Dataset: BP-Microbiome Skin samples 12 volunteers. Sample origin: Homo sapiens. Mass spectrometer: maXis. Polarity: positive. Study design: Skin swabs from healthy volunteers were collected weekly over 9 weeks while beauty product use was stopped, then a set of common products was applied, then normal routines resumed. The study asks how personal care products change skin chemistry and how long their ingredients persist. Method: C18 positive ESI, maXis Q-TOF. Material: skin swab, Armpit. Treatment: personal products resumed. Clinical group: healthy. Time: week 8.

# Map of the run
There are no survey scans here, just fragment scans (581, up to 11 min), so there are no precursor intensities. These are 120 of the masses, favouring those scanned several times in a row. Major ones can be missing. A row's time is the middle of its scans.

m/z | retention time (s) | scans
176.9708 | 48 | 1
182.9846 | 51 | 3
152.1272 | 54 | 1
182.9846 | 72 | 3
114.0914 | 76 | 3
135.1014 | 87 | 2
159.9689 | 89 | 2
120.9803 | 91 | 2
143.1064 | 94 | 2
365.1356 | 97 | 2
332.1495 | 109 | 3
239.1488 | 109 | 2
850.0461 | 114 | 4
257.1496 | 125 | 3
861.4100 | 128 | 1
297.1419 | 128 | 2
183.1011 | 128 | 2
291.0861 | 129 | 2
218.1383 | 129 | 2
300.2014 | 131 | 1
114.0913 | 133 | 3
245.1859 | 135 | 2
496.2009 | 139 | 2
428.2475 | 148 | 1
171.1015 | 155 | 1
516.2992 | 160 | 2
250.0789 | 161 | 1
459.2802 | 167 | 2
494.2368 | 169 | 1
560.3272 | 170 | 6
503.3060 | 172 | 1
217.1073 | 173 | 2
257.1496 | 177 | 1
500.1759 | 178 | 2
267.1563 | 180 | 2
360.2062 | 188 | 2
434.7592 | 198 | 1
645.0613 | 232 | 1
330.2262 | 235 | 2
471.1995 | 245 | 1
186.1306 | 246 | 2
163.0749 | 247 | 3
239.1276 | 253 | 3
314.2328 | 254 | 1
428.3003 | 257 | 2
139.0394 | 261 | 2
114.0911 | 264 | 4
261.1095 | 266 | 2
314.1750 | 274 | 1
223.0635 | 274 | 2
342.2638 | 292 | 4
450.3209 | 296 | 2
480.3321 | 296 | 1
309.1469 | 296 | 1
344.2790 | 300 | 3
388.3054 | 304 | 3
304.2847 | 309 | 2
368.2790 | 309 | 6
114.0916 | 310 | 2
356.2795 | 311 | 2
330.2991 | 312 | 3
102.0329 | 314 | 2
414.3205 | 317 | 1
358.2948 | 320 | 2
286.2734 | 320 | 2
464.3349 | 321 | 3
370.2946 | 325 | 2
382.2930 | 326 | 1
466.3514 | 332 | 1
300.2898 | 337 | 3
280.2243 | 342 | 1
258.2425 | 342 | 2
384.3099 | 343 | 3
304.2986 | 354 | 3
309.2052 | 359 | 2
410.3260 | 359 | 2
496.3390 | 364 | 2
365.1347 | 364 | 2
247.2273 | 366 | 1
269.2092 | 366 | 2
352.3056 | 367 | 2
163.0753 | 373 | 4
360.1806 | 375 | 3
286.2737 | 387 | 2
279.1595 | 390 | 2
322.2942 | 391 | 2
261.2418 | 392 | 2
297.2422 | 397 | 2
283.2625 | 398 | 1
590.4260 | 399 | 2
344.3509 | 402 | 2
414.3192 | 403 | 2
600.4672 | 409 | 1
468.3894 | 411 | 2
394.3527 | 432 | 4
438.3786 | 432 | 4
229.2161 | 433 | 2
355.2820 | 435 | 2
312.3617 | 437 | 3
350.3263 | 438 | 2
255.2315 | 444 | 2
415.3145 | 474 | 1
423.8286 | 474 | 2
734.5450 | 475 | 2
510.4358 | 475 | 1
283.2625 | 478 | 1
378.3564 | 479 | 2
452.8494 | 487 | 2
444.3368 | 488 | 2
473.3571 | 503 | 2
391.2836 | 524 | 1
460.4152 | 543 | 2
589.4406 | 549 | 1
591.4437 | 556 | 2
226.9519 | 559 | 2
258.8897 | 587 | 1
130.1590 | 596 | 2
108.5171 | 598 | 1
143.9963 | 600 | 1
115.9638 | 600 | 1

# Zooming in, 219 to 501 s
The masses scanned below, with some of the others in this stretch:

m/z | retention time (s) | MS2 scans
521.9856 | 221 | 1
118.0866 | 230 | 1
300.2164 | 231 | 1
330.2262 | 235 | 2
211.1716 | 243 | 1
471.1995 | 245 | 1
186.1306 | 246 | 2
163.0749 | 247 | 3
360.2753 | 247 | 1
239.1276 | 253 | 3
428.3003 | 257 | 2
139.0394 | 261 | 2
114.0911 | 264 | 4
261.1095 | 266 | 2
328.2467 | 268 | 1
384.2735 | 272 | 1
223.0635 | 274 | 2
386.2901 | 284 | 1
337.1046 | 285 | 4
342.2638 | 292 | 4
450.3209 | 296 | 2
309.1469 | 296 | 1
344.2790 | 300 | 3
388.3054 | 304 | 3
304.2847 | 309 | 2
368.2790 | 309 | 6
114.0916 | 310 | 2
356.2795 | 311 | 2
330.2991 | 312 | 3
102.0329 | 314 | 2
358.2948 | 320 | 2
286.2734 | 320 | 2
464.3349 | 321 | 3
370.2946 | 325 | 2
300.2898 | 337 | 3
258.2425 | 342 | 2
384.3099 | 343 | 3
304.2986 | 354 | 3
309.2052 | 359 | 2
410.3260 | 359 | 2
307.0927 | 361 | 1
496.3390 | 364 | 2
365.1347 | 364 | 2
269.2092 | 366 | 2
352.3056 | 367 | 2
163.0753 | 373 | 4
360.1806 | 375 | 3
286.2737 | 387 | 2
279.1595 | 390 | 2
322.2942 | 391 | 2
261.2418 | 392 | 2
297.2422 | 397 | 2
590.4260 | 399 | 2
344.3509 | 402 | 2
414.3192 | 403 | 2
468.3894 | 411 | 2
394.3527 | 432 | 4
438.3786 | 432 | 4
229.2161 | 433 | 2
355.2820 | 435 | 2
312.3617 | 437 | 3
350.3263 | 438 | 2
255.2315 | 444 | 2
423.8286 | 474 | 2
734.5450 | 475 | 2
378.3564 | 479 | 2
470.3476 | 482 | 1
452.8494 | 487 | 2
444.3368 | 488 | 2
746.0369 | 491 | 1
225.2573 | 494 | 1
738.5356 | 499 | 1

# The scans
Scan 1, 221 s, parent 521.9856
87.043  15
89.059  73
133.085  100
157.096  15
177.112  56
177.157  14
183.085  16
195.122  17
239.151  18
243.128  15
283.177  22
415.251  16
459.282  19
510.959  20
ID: Fragments with one fitting formula: 89.059 C4H9O2+, 87.043 C4H7O2+. Often a marker: 89.059 (polyethylene glycol unit); isomers are possible.

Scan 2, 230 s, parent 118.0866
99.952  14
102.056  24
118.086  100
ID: The ion is C5H12NO2+.
Annotated peaks: 118.086 C5H12NO2+ precursor; 102.056 C4H8NO2+ (loss of CH4)

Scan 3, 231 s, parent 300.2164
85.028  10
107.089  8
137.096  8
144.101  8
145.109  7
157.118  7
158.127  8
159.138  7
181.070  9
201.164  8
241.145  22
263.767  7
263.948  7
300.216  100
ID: [M+H]+ of CAR 9:1, C16H29NO4 (rule-based lipid annotation). Double-bond position and branching are not determined.
Annotated peaks: 300.216 C16H30NO4+ precursor; 241.145 C13H21O4+ (loss of C3H9N); 201.164 C15H21+; 159.138 C9H19O2+ (loss of C7H11NO2); 144.101 C7H14NO2+ (loss of C9H16O2); 137.096 C9H13O+ (loss of C7H17NO3); 85.028 C4H5O2+

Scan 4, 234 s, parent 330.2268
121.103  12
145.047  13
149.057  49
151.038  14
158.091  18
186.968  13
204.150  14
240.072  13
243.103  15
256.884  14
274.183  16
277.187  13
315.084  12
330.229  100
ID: Tentative composition C17H32NO5+. A better scan would help confirm this. Some main peaks are unassigned, so the spectrum may be mixed.

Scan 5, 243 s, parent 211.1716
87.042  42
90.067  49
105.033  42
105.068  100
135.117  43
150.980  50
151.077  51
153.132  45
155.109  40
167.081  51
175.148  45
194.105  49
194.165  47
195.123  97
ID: Neutral losses: C4H8 to 155.109.

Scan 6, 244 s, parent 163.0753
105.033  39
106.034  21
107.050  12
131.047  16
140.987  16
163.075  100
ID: The ion is C10H11O2+. May be an in-source fragment.

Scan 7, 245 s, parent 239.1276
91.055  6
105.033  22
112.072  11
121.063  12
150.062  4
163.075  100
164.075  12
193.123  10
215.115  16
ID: Likely formula C13H18O4 ([M+H]+, ion C13H19O4+).
Annotated peaks: 193.123 C12H17O2+ (loss of CH2O2); 163.075 C10H11O2+ (loss of C3H8O2); 121.063 C8H9O+ (loss of C5H10O3); 105.033 C7H5O+ (loss of C6H14O3); 91.055 C7H7+ (loss of C6H12O4)

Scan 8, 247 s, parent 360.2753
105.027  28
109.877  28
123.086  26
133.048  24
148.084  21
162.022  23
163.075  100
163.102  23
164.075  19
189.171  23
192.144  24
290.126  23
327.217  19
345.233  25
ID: Tentative formulas, best first: C19H38NO5+ 0.12.

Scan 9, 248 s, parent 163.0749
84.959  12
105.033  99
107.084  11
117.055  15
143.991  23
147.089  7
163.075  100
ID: Tentative composition C10H11O2+. May be an in-source fragment.
Annotated peaks: 163.075 C10H11O2+ precursor; 107.084 C8H11+ (loss of C2O2); 105.033 C7H5O+ (loss of C3H6O)

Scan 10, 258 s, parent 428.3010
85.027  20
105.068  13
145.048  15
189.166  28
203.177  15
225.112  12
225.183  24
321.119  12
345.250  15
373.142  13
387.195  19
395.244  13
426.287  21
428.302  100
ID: Not annotated.

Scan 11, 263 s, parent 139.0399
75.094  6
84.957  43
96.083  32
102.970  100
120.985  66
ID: Tentative composition C7H7O3+. A better scan would help confirm this. Some main peaks are unassigned, so the spectrum may be mixed.

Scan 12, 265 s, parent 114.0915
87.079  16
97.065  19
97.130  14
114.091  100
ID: The ion is C6H12NO+.
Annotated peaks: 114.091 C6H12NO+ precursor; 97.065 C6H9O+ (loss of NH3); 87.079 C5H11O+ (loss of HCN)

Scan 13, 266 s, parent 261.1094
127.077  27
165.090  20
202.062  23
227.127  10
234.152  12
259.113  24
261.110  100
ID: Tentative composition C13H18NaO4+. A better scan would help confirm this.

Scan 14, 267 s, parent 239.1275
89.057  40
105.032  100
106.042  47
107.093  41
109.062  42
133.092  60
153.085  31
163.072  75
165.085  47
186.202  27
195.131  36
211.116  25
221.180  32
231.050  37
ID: The ion is C13H19O4+. A better scan would help confirm this. Some main peaks are unassigned, so the spectrum may be mixed.

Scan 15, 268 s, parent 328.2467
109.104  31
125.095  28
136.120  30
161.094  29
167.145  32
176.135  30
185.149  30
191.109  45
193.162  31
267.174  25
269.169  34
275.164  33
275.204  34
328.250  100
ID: Tentative composition C18H34NO4+. A better scan would help confirm this. Some main peaks are unassigned, so the spectrum may be mixed.

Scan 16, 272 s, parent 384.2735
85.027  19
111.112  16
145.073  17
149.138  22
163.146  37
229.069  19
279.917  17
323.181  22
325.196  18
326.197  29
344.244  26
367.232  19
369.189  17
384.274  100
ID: Tentative composition C21H38NO5+. A better scan would help confirm this. Some main peaks are unassigned, so the spectrum may be mixed.

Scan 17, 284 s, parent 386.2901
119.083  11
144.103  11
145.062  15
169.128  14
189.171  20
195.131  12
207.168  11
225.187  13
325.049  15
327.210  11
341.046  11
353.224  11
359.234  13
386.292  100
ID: Tentative composition C21H40NO5+. A better scan would help confirm this.

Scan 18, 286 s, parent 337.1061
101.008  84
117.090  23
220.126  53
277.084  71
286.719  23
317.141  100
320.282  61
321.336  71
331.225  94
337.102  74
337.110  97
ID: Tentative composition C18H18NaO5+. Another ion of the same compound would help confirm this.

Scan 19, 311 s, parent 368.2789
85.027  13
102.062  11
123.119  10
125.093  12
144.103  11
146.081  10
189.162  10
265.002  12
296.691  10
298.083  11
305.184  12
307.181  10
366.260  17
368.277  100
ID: CAR 14:2, C21H37NO4, [M+H]+; acylcarnitine by its class-specific fragments. Double-bond position and branching are not determined.
Annotated peaks: 368.277 C21H38NO4+ precursor; 189.162 C14H21+ (loss of C7H17NO4); 146.081 C6H12NO3+; 144.103 C7H14NO2+; 85.027 C4H5O2+

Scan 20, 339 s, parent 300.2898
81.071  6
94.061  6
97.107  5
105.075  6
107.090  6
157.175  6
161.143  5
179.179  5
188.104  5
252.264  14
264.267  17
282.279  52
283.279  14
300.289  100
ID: The ion is C18H38NO2+.
Annotated peaks: 300.289 C18H38NO2+ precursor; 282.279 C18H36NO+ (loss of H2O); 264.267 C18H34N+ (loss of 2 H2O); 81.071 C6H9+

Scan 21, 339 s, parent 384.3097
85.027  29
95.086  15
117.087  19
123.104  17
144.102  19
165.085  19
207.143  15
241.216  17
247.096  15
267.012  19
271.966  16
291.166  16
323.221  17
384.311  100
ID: acylcarnitine; CAR 15:1; C22H41NO4; [M+H]+.
Annotated peaks: 384.311 C22H42NO4+ precursor; 241.216 C15H29O2+ (loss of C7H13NO2); 144.102 C7H14NO2+; 95.086 C7H11+; 85.027 C4H5O2+

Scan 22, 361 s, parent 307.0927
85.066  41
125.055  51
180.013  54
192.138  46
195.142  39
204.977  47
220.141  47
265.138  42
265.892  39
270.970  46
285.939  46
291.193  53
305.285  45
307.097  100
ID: Tentative composition C17H16NaO4+. Another ion of the same compound would help confirm this. Some main peaks are unassigned, so the spectrum may be mixed.

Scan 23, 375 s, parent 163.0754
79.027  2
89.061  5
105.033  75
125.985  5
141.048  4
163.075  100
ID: The ion is C10H11O2+. May be an in-source fragment.
Annotated peaks: 163.075 C10H11O2+ precursor; 105.033 C7H5O+ (loss of C3H6O)

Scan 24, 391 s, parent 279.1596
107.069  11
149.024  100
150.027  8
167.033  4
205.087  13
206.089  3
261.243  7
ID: Likely formula C16H22O4 ([M+H]+, ion C16H23O4+).
Annotated peaks: 205.087 C12H13O3+ (loss of C4H10O); 149.024 C8H5O3+ (loss of C8H18O); 107.069 C4H11O3+ (loss of C12H12O)

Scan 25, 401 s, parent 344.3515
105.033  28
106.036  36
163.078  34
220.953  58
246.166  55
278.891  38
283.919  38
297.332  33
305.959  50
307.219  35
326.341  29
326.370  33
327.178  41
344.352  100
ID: Tentative composition C21H46NO2+. A better scan would help confirm this. Some main peaks are unassigned, so the spectrum may be mixed.

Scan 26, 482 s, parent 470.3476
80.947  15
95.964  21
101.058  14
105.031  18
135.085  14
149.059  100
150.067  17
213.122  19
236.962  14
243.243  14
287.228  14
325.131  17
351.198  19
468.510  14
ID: Tentative composition C26H48NO6+. Some main peaks are unassigned, so the spectrum may be mixed.

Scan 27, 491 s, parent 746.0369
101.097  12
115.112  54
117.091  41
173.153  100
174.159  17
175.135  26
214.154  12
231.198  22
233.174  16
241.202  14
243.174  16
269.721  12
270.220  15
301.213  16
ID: Fragments with one fitting formula: 101.097 C6H13O+.

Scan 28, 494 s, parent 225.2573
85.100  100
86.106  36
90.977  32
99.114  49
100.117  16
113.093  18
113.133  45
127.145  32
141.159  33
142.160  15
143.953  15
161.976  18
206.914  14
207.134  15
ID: Tentative composition C16H33+. A better scan would help confirm this. Some main peaks are unassigned, so the spectrum may be mixed.

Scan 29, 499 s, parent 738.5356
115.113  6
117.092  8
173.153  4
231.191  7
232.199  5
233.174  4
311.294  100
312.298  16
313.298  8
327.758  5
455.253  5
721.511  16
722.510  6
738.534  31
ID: Neutral losses: NH3 to 721.511. Fragments with one fitting formula: 117.092 C6H13O2+.

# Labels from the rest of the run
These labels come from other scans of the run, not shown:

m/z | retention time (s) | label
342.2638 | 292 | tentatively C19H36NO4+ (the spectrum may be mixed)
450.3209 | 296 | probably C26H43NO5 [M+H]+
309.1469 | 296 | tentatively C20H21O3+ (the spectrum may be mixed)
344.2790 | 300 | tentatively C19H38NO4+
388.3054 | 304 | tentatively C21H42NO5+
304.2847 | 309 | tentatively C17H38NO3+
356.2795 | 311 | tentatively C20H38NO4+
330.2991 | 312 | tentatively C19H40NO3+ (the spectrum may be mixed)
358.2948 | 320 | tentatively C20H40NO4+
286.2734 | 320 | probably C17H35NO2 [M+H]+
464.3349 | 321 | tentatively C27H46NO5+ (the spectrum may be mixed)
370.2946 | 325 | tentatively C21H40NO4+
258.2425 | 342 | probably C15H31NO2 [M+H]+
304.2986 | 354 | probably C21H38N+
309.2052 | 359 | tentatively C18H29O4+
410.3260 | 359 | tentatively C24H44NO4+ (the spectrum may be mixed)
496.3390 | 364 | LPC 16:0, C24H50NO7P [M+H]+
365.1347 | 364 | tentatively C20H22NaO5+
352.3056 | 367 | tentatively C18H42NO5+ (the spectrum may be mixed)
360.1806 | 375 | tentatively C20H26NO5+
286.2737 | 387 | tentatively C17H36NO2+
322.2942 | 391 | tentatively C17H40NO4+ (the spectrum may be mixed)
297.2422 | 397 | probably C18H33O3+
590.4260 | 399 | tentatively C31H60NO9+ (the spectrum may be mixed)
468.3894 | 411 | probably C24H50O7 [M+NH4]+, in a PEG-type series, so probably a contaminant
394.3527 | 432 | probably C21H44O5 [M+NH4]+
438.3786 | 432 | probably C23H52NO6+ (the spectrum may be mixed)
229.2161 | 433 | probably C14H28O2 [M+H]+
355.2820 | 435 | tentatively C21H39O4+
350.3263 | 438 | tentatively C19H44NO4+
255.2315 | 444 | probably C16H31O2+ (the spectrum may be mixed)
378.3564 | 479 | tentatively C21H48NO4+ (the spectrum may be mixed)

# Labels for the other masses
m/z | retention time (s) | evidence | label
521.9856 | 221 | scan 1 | unknown
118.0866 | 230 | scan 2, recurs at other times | C5H12NO2+ (perhaps background, or a peak's tail)
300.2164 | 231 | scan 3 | CAR 9:1, C16H29NO4 [M+H]+
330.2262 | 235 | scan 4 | tentatively C17H32NO5+ (the spectrum may be mixed)
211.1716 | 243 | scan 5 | unknown
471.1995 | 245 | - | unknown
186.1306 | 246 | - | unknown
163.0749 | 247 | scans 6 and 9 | probably C10H11O2+
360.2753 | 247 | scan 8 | unknown
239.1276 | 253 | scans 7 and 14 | probably C13H18O4 [M+H]+
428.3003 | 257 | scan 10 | unknown
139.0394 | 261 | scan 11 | tentatively C7H7O3+ (the spectrum may be mixed)
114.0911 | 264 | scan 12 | C6H12NO+
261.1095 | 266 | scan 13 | tentatively C13H18NaO4+
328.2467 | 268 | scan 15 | tentatively C18H34NO4+ (the spectrum may be mixed)
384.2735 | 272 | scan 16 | tentatively C21H38NO5+ (the spectrum may be mixed)
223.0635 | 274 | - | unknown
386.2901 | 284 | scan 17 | tentatively C21H40NO5+
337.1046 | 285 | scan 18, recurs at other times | tentatively C18H18NaO5+ (perhaps background, or a peak's tail)
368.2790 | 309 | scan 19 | CAR 14:2, C21H37NO4 [M+H]+
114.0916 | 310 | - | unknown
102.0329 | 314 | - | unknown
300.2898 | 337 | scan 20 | C18H38NO2+
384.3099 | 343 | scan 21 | CAR 15:1, C22H41NO4 [M+H]+
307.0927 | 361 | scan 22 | tentatively C17H16NaO4+ (the spectrum may be mixed)
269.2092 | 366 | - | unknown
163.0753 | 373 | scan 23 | C10H11O2+
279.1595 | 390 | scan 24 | probably C16H22O4 [M+H]+
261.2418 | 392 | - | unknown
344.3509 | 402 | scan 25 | tentatively C21H46NO2+ (the spectrum may be mixed)
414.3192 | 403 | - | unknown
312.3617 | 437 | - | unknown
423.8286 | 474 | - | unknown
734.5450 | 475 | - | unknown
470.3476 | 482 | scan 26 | tentatively C26H48NO6+ (the spectrum may be mixed)
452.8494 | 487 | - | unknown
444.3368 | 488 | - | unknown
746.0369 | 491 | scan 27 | unknown
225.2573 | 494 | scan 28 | tentatively C16H33+ (the spectrum may be mixed)
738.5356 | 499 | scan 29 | unknown